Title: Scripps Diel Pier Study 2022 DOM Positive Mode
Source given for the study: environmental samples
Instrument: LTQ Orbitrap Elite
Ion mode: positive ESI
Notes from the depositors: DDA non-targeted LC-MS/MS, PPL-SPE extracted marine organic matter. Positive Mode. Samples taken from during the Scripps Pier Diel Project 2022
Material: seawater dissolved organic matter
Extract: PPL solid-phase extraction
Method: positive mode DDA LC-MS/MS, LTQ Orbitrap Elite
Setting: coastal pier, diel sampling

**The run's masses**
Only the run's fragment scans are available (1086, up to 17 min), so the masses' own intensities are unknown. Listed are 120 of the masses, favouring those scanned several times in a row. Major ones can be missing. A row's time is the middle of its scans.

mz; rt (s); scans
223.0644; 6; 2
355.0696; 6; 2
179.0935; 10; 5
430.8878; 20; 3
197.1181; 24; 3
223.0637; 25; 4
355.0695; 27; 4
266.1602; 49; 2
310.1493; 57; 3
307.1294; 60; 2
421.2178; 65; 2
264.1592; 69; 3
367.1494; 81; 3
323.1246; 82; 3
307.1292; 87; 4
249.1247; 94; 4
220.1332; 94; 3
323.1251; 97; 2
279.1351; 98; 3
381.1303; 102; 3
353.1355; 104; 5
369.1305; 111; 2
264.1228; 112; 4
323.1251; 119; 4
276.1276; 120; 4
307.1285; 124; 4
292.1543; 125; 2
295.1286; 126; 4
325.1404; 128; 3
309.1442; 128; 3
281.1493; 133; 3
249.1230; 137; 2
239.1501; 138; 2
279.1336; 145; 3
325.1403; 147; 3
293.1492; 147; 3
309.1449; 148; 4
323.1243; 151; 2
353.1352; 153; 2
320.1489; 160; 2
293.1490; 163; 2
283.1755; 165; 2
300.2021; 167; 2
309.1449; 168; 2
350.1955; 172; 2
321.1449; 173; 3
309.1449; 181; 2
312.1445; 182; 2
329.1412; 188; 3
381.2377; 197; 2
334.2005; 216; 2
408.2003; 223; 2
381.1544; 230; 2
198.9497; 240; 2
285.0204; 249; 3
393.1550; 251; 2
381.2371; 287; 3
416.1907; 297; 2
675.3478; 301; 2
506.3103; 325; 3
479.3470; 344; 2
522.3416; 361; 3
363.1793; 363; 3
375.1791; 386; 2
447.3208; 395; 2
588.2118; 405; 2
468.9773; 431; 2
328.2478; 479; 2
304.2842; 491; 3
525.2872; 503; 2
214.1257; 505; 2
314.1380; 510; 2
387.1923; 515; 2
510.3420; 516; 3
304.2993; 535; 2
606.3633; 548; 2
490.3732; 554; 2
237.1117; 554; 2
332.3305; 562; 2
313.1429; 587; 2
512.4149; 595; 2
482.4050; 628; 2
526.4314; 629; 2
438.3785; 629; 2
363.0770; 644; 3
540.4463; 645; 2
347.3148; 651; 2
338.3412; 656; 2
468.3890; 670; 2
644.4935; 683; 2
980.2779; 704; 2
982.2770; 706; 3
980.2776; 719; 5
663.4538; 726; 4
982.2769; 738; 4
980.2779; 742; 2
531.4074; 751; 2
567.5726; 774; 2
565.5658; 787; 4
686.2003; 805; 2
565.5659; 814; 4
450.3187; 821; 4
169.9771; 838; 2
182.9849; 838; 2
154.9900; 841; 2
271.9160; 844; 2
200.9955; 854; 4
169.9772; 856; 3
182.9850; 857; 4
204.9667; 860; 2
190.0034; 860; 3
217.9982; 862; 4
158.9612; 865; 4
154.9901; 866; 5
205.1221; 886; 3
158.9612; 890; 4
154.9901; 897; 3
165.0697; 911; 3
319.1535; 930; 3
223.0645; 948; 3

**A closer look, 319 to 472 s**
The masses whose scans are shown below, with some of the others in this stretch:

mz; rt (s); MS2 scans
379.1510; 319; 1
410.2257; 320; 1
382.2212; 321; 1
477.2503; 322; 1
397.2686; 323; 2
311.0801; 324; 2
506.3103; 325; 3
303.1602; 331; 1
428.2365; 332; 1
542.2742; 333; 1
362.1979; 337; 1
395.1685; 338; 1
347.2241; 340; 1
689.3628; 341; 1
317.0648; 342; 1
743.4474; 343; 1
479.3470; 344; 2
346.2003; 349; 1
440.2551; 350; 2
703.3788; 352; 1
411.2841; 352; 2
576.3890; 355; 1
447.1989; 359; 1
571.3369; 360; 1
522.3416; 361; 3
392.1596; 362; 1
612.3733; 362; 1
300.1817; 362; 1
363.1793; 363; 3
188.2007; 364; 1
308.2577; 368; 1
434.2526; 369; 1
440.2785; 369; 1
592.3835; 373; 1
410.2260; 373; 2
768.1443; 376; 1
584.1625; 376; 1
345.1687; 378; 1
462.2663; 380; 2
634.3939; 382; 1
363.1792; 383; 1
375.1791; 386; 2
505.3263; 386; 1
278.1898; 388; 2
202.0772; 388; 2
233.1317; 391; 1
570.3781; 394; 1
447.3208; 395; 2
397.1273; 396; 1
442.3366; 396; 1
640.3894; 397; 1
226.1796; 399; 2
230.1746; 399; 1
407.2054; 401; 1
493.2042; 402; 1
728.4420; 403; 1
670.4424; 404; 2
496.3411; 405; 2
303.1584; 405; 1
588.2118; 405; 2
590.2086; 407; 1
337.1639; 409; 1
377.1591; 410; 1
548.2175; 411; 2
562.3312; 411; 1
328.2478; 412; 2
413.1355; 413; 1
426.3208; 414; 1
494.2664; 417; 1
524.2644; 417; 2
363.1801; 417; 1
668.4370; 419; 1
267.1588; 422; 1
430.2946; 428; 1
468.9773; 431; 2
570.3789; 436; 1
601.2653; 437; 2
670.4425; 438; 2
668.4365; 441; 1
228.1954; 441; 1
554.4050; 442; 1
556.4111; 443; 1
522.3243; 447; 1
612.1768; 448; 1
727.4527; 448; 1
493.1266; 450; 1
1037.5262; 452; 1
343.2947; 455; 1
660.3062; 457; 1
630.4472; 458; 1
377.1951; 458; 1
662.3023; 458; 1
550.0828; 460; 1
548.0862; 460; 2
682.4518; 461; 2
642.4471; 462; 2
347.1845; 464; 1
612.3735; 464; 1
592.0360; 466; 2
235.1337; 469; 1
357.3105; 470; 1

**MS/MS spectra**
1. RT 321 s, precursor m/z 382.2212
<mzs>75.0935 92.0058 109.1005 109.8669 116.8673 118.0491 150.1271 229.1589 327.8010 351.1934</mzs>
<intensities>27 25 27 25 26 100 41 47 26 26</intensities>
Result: Ion formula C20H32NO6+; adduct and structure open. This scan alone may not settle the call.

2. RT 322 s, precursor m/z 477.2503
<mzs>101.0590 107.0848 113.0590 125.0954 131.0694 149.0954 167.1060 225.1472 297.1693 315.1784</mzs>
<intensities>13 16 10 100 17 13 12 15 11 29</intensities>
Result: Tentative formulas, best first: C23H41O8S+, score 0.10. Fragments with one fitting formula: 167.1060 C10H15O2+, 149.0954 C10H13O+, 131.0694 C6H11O3+, 125.0954 C8H13O+, 113.0590 C6H9O2+, 107.0848 C8H11+, 101.0590 C5H9O2+.

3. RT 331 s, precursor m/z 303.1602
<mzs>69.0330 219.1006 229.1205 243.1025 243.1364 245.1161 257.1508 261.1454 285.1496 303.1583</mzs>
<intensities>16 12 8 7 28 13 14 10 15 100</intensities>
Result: Neutral losses: H2O to 285.1496. Fragments with one fitting formula: 69.0330 C4H5O+.

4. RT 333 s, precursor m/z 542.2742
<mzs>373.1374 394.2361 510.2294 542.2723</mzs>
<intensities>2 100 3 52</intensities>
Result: Tentative composition C30H40NO8+. (p = 0.53).
Annotated peaks:
394.2361 C25H32NO3+
542.2723 precursor

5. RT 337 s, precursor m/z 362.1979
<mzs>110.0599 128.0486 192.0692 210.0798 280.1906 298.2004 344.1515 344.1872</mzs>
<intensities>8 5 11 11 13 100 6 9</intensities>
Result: Tentative formulas, best first: C17H32NO5S+, score 0.08. Fragments with one fitting formula: 128.0486 C9H6N+, 110.0599 C6H8NO+.

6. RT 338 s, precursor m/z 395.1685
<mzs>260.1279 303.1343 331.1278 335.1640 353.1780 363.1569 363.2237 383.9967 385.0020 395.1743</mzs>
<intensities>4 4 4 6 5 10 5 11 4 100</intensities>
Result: Unknown.

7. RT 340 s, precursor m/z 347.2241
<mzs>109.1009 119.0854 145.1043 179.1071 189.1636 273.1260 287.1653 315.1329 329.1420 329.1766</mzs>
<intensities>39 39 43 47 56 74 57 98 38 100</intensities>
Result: Fragments with one fitting formula: 119.0854 C9H11+, 109.1009 C8H13+.

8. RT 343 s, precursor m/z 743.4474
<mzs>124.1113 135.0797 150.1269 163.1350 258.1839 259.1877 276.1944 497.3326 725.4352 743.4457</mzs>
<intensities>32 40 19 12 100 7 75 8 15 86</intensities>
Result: Neutral losses: H2O to 725.4352. Fragments with one fitting formula: 150.1269 C10H16N+, 135.0797 C9H11O+, 124.1113 C8H14N+.

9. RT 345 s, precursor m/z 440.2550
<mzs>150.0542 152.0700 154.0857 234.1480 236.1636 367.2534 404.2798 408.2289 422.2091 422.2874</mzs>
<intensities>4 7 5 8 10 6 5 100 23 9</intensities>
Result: Tentative formulas, best first: C23H39NO5P+, score 0.40. Neutral losses: CH4O to 408.2289. Fragments with one fitting formula: 152.0700 C8H10NO2+.

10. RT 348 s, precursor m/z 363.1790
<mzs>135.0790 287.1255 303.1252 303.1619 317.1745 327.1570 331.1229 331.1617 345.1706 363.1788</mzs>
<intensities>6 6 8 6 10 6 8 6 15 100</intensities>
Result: Ion formula C20H27O6+; adduct and structure open.

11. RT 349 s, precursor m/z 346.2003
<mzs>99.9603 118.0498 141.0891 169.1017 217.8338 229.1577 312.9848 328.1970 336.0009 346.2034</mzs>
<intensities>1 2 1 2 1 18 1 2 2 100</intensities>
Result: Tentative formulas, best first: C20H28NO4+, score 0.23. Fragments with one fitting formula: 118.0498 C4H8NO3+.

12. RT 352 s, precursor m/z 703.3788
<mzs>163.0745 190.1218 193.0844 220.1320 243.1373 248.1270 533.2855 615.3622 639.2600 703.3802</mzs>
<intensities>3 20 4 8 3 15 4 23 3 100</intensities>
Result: No annotation.

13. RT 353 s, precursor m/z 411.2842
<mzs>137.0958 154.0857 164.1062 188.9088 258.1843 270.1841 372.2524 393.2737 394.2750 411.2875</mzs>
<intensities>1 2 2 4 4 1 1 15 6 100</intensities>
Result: Neutral losses: H2O to 393.2737. Fragments with one fitting formula: 164.1062 C10H14NO+, 154.0857 C8H12NO2+, 137.0958 C9H13O+.

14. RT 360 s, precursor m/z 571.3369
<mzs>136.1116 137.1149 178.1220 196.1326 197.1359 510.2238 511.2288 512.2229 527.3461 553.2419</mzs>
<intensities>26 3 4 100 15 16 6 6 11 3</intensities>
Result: Neutral losses: CO2 to 527.3461. Fragments with one fitting formula: 136.1116 C9H14N+.

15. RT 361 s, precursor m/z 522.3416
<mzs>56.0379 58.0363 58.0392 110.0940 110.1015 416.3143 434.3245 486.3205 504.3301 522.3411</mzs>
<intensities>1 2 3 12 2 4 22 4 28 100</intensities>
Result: Tentative composition C29H48NO7+. (p = 0.70).
Annotated peaks:
416.3143 C26H42NO3+
434.3245 C26H44NO4+ (loss of C3H4O3)
486.3205 C29H44NO5+ (loss of 2 H2O)
504.3301 C29H46NO6+ (loss of H2O)
522.3411 precursor

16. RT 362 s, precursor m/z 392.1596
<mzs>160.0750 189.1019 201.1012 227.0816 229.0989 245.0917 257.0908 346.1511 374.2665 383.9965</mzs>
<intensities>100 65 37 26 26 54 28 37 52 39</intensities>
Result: C22H22N3O4+; most likely C22H21N3O4 as [M+H]+. No structure assigned. (p = 0.94).
Structure candidates for C22H21N3O4 [M+H]+, most likely first:
N#CCCOc1ccc(C2OC(c3c[nH]c4ccccc34)C(=O)NC2CO)cc1 (0.22)
N#CCCOc1ccc(C(O)C2COC(c3c[nH]c4ccccc34)C(=O)N2)cc1 (0.13)
none of these (0.65)
Annotated peaks:
160.0750 C10H10NO+
189.1019 C11H13N2O+
201.1012 C12H13N2O+
245.0917 C13H13N2O3+
257.0908 C14H13N2O3+

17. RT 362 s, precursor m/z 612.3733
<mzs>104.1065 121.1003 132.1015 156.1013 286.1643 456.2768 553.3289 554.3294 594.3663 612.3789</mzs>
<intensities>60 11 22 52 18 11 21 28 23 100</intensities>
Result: Fragments with one fitting formula: 156.1013 C8H14NO2+, 132.1015 C6H14NO2+, 121.1003 C9H13+, 104.1065 C5H14NO+. Commonly read as 104.1065 (choline), though other structures fit.

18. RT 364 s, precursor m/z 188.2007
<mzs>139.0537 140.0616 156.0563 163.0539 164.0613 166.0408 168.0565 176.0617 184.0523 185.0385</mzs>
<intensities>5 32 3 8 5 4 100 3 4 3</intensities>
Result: Ion formula C11H26NO+; adduct and structure open. This scan alone may not settle the call.

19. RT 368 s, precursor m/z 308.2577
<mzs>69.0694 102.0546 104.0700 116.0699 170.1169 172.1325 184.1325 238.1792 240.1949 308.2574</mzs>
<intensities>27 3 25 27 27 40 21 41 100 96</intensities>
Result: Ion formula C19H34NO2+; adduct and structure open. (p = 1.00).
Annotated peaks:
69.0694 C5H9+
104.0700 C4H10NO2+
116.0699 C5H10NO2+
170.1169 C9H16NO2+
172.1325 C9H18NO2+
184.1325 C10H18NO2+
238.1792 C14H24NO2+ (loss of C5H10)
240.1949 C14H26NO2+ (loss of C5H8)
308.2574 precursor

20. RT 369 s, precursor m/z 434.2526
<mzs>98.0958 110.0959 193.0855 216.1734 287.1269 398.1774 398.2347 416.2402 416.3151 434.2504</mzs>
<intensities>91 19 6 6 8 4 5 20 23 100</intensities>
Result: C24H36NO6+; most likely C24H35NO6 as [M+H]+. No structure assigned. This scan alone may not settle the call. (p = 0.86).
Structure candidates for C24H35NO6 [M+H]+, most likely first:
CC1=CC2OC(=O)C(CN3CCCCC3)C2C(OC(=O)C(C)C)CC(C)(O)C=CC1=O (0.10)
none of these (0.90)
Annotated peaks:
98.0958 C6H12N+
110.0959 C7H12N+
193.0855 C11H13O3+
216.1734 C15H22N+
287.1269 C17H19O4+
416.2402 C24H34NO5+ (loss of H2O)
434.2504 precursor

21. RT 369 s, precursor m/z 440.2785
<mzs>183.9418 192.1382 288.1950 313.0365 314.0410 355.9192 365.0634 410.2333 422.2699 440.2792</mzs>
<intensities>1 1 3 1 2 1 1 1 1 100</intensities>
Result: Ion formula C27H38NO4+; adduct and structure open. This scan alone may not settle the call.

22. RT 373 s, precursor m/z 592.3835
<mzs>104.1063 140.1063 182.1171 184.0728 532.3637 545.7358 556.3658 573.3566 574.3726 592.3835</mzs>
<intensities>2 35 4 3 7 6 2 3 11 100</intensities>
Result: Tentative composition C33H54NO8+. This scan alone may not settle the call. (p = 0.89).
Annotated peaks:
104.1063 C5H14NO+
140.1063 C8H14NO+
182.1171 C10H16NO2+
574.3726 C33H52NO7+ (loss of H2O)
592.3835 precursor

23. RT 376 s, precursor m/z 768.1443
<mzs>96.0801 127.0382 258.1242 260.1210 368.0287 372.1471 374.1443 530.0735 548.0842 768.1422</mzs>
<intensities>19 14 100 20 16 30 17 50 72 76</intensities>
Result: Fragments with one fitting formula: 127.0382 C6H7O3+, 96.0801 C6H10N+.

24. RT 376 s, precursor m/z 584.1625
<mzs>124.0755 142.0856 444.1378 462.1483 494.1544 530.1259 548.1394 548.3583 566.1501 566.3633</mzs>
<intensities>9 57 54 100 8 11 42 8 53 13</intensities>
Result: Neutral losses: H2O to 566.1501, 2 H2O to 548.1394. Fragments with one fitting formula: 142.0856 C7H12NO2+, 124.0755 C7H10NO+.

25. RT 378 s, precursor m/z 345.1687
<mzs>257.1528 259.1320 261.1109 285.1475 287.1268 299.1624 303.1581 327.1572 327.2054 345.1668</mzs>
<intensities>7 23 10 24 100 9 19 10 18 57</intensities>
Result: Ion formula C20H25O5+; adduct and structure open. (p = 1.00).
Annotated peaks:
257.1528 C17H21O2+ (loss of C3H4O3)
259.1320 C16H19O3+ (loss of C4H6O2)
261.1109 C15H17O4+ (loss of C5H8O)
285.1475 C18H21O3+ (loss of C2H4O2)
287.1268 C17H19O4+ (loss of C3H6O)
299.1624 C19H23O3+ (loss of CH2O2)
303.1581 C18H23O4+ (loss of C2H2O)
327.1572 C20H23O4+ (loss of H2O)
345.1668 precursor

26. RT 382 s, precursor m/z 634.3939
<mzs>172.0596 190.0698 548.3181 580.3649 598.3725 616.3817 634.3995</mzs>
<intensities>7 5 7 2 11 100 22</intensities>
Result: C35H56NO9+; most likely C35H55NO9 as [M+H]+. No structure assigned. (p = 0.84).
Annotated peaks:
172.0596 C7H10NO4+
190.0698 C7H12NO5+
548.3181 C30H46NO8+ (loss of C5H10O)
598.3725 C35H52NO7+ (loss of 2 H2O)
616.3817 C35H54NO8+ (loss of H2O)
634.3995 precursor

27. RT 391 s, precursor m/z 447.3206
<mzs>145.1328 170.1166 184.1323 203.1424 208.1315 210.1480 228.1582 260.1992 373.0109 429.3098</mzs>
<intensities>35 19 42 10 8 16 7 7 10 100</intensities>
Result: Ion formula C26H43N2O4+; adduct and structure open. (p = 1.00).
Structure candidates for C26H42N2O4 [M+H]+, most likely first:
CC(C=CC1CC2(CO2)CC(CN)O1)=CCC1OC(C)C(NC(=O)C=CC(C)C)CC1C (0.23)
CC1=NC2CCCCCCCC(=O)OC3CCC(CCCCCC(=O)OC1CC2)N=C3C (in silico) (0.03)
none of these (0.74)
Annotated peaks:
145.1328 C7H17N2O+
170.1166 C9H16NO2+
184.1323 C10H18NO2+
203.1424 C14H19O+
208.1315 C12H18NO2+
210.1480 C12H20NO2+
228.1582 C12H22NO3+
260.1992 C17H26NO+
429.3098 C26H41N2O3+ (loss of H2O)

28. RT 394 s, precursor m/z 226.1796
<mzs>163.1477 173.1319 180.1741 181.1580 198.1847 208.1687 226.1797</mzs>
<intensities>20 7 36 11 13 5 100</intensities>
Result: Ion formula C13H24NO2+; adduct and structure open. (p = 1.00).
Annotated peaks:
163.1477 C12H19+ (loss of CH5NO2)
173.1319 C13H17+ (loss of 2 H2O + NH3)
180.1741 C12H22N+ (loss of CH2O2)
181.1580 C12H21O+ (loss of CH3NO)
198.1847 C12H24NO+ (loss of CO)
208.1687 C13H22NO+ (loss of H2O)
226.1797 precursor

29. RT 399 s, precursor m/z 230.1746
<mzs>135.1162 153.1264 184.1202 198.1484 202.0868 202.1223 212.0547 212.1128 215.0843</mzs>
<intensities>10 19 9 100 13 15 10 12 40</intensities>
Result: Ion formula C12H24NO3+; adduct and structure open. (p = 0.99).
Annotated peaks:
135.1162 C10H15+
153.1264 C10H17O+ (loss of C2H7NO2)
198.1484 C11H20NO2+ (loss of CH4O)

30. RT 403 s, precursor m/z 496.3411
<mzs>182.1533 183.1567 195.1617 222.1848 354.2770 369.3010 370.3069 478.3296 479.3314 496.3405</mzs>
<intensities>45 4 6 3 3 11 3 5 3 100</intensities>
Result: Precursor ion composition C31H46NO4+; no structure assigned.
Annotated peaks:
182.1533 C11H20NO+
222.1848 C14H24NO+
354.2770 C24H36NO+
369.3010 C25H39NO+•
478.3296 C31H44NO3+ (loss of H2O)
496.3405 precursor

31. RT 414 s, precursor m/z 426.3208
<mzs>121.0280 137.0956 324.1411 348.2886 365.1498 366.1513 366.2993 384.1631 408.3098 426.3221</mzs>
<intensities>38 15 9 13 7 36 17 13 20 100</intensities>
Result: Neutral losses: H2O to 408.3098, C2H4O2 to 366.2993. Fragments with one fitting formula: 137.0956 C9H13O+.

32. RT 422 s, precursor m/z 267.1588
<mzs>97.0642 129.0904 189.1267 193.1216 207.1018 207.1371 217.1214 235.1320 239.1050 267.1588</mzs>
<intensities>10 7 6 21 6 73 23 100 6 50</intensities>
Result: Ion formula C15H23O4+; adduct and structure open. (p = 1.00).
Annotated peaks:
97.0642 C6H9O+
129.0904 C7H13O2+
189.1267 C13H17O+ (loss of C2H6O3)
193.1216 C12H17O2+ (loss of C3H6O2)
207.1371 C13H19O2+ (loss of C2H4O2)
217.1214 C14H17O2+
235.1320 C14H19O3+ (loss of CH4O)
267.1588 precursor

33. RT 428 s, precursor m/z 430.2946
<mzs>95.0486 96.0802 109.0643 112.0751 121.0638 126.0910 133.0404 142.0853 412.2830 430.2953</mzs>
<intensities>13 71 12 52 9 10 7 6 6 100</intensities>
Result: Ion formula C26H40NO4+; adduct and structure open. (p = 1.00).
Annotated peaks:
95.0486 C6H7O+
96.0802 C6H10N+
109.0643 C7H9O+
112.0751 C6H10NO+
121.0638 C8H9O+
126.0910 C7H12NO+
142.0853 C7H12NO2+
412.2830 C26H38NO3+ (loss of H2O)
430.2953 precursor

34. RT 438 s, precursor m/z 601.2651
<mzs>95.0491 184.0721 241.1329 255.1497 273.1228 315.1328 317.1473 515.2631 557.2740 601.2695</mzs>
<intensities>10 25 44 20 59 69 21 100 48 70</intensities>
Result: Neutral losses: CO2 to 557.2740, C3H2O3 to 515.2631. Fragments with one fitting formula: 95.0491 C6H7O+.

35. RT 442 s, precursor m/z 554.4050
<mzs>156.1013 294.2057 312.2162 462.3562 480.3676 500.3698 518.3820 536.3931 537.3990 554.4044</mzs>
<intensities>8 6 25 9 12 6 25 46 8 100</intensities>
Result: C31H56NO7+; most likely C31H55NO7 as [M+H]+. No structure assigned. (p = 0.71).
Annotated peaks:
156.1013 C8H14NO2+
294.2057 C17H28NO3+
312.2162 C17H30NO4+
462.3562 C28H48NO4+ (loss of C3H8O3)
480.3676 C28H50NO5+ (loss of C3H6O2)
500.3698 C31H50NO4+ (loss of 3 H2O)
518.3820 C31H52NO5+ (loss of 2 H2O)
536.3931 C31H54NO6+ (loss of H2O)
554.4044 precursor

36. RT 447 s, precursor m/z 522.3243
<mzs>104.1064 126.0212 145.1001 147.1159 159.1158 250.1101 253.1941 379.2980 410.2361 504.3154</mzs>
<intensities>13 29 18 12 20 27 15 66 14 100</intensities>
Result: C29H48NO5S+; most likely C29H51NO7S as [M+H-2H2O]+. No structure assigned. (p = 0.82).
Structure candidates for C29H51NO7S [M+H-2H2O]+, most likely first:
CC(CCCC(C)C1CCC2C3C(O)CC4CC(O)CCC4(C)C3CC(O)C12C)C(=O)NCCS(=O)(=O)O (0.45)
none of these (0.55)
Annotated peaks:
104.1064 C5H14NO+
126.0212 C2H8NO3S+
145.1001 C11H13+
147.1159 C11H15+
159.1158 C12H15+
250.1101 C10H20NO4S+
253.1941 C19H25+
379.2980 C27H39O+

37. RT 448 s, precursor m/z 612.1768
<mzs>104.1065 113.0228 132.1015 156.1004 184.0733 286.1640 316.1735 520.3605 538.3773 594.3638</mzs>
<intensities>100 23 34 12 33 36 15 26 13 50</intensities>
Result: Fragments with one fitting formula: 132.1015 C6H14NO2+, 113.0228 C5H5O3+, 104.1065 C5H14NO+. Commonly read as 104.1065 (choline), though other structures fit.

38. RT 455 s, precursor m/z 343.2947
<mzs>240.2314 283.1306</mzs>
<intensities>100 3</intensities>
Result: Ion formula C19H39N2O3+; adduct and structure open. (p = 1.00).
Annotated peaks:
240.2314 C15H30NO+

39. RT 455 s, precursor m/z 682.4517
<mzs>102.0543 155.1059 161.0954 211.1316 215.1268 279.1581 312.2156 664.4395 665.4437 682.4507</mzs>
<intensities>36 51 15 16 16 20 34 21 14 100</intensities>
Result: Tentative composition C37H64NO10+. (p = 0.82).
Annotated peaks:
102.0543 C4H8NO2+
155.1059 C9H15O2+
161.0954 C11H13O+
211.1316 C12H19O3+
215.1268 C11H19O4+
279.1581 C16H23O4+
312.2156 C17H30NO4+
664.4395 C37H62NO9+ (loss of H2O)
682.4507 precursor

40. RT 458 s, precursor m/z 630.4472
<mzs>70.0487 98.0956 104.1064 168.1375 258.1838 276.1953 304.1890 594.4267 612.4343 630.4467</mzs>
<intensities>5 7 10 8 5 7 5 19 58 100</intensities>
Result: Ion formula C36H60N3O6+; adduct and structure open. (p = 0.93).
Annotated peaks:
98.0956 C6H12N+
104.1064 C5H14NO+
168.1375 C10H18NO+
258.1838 C17H24NO+
276.1953 C17H26NO2+
304.1890 C18H26NO3+
612.4343 C36H58N3O5+ (loss of H2O)
630.4467 precursor

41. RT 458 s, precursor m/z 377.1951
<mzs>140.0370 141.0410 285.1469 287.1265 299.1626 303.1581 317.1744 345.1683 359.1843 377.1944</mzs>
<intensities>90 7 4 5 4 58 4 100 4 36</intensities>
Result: C21H29O6+; most likely C21H28O6 as [M+H]+. No structure assigned. (p = 0.98).
Annotated peaks:
285.1469 C18H21O3+ (loss of C3H8O3)
287.1265 C17H19O4+ (loss of C4H10O2)
303.1581 C18H23O4+ (loss of C3H6O2)
345.1683 C20H25O5+ (loss of CH4O)
377.1944 precursor

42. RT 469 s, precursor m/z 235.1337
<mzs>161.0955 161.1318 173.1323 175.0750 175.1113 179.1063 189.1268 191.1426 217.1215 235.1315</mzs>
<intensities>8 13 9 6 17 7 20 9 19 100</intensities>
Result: Ion formula C14H19O3+; adduct and structure open. (p = 0.92).
Annotated peaks:
161.0955 C11H13O+ (loss of C3H6O2)
161.1318 C12H17+ (loss of C2H2O3)
173.1323 C13H17+ (loss of CH2O3)
175.0750 C11H11O2+ (loss of C3H8O)
175.1113 C12H15O+ (loss of C2H4O2)
179.1063 C11H15O2+ (loss of C3H4O)
189.1268 C13H17O+ (loss of CH2O2)
191.1426 C13H19O+ (loss of CO2)
217.1215 C14H17O2+ (loss of H2O)
235.1315 precursor

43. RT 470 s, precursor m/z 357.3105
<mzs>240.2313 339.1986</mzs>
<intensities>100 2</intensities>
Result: Ion formula C20H41N2O3+; adduct and structure open. (p = 1.00).
Structure candidates for C20H41N2O3 [M]+, most likely first:
CCCCCCCCCCCC(=O)NCCC[N+](C)(C)CC(=O)OC (0.11)
none of these (0.89)
Annotated peaks:
240.2313 C15H30NO+

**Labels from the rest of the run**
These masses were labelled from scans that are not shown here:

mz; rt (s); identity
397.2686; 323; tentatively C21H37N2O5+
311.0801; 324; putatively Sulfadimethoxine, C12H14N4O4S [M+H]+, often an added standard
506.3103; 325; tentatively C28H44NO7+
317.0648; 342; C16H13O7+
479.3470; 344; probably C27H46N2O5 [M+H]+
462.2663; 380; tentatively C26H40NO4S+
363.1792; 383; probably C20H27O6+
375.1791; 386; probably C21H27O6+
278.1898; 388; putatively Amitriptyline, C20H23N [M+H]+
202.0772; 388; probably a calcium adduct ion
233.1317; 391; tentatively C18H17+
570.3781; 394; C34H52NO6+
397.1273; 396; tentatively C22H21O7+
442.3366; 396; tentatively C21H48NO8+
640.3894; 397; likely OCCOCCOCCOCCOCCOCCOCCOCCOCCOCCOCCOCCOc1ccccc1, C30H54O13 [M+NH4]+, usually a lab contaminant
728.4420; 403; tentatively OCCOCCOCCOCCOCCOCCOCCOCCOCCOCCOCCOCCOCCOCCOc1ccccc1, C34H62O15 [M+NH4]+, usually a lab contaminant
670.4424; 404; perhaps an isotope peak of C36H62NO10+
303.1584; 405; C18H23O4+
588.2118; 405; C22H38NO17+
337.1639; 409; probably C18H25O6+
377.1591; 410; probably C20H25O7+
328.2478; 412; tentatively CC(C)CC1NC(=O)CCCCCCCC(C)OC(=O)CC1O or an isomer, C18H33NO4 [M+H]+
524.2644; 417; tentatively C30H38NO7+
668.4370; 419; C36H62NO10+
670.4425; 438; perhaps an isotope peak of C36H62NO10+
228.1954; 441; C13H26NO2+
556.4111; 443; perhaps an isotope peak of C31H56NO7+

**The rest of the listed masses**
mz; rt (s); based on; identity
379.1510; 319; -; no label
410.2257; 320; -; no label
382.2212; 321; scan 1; probably C20H32NO6+
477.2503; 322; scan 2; no label
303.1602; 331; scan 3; no label
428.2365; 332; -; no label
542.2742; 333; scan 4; tentatively C30H40NO8+
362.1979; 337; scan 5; no label
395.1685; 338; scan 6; no label
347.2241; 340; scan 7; no label
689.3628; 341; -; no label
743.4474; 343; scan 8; no label
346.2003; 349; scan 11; no label
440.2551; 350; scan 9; no label
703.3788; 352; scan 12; no label
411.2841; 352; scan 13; no label
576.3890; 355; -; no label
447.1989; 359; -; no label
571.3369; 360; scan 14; no label
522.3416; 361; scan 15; tentatively C29H48NO7+
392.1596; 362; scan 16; probably C22H21N3O4 [M+H]+
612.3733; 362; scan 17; no label
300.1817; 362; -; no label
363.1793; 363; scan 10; probably C20H27O6+
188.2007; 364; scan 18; probably C11H26NO+
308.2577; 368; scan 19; C19H34NO2+
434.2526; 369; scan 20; probably C24H35NO6 [M+H]+
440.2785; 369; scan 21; probably C27H38NO4+
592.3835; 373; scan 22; tentatively C33H54NO8+
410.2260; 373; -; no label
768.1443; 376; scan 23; no label
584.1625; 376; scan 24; no label
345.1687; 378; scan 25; C20H25O5+
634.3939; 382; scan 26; probably C35H55NO9 [M+H]+
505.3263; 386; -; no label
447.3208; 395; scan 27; C26H43N2O4+
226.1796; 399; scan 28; C13H24NO2+
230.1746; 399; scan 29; C12H24NO3+
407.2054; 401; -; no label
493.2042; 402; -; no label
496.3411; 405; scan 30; C31H46NO4+
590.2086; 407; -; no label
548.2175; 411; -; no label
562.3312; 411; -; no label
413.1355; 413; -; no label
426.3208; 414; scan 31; no label
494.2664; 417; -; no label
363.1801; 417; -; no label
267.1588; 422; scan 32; C15H23O4+
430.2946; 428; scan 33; C26H40NO4+
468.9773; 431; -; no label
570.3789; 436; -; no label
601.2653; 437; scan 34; no label
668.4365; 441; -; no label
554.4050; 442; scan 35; probably C31H55NO7 [M+H]+
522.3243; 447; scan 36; probably C29H51NO7S [M+H-2H2O]+
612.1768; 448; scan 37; no label
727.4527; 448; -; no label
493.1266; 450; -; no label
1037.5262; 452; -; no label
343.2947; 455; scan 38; C19H39N2O3+
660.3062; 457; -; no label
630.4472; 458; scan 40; C36H60N3O6+
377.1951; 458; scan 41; probably C21H28O6 [M+H]+
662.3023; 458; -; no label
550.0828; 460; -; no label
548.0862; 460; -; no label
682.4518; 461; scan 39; tentatively C37H64NO10+
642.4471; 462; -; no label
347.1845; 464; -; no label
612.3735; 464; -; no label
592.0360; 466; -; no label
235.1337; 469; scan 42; C14H19O3+
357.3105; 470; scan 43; C20H41N2O3+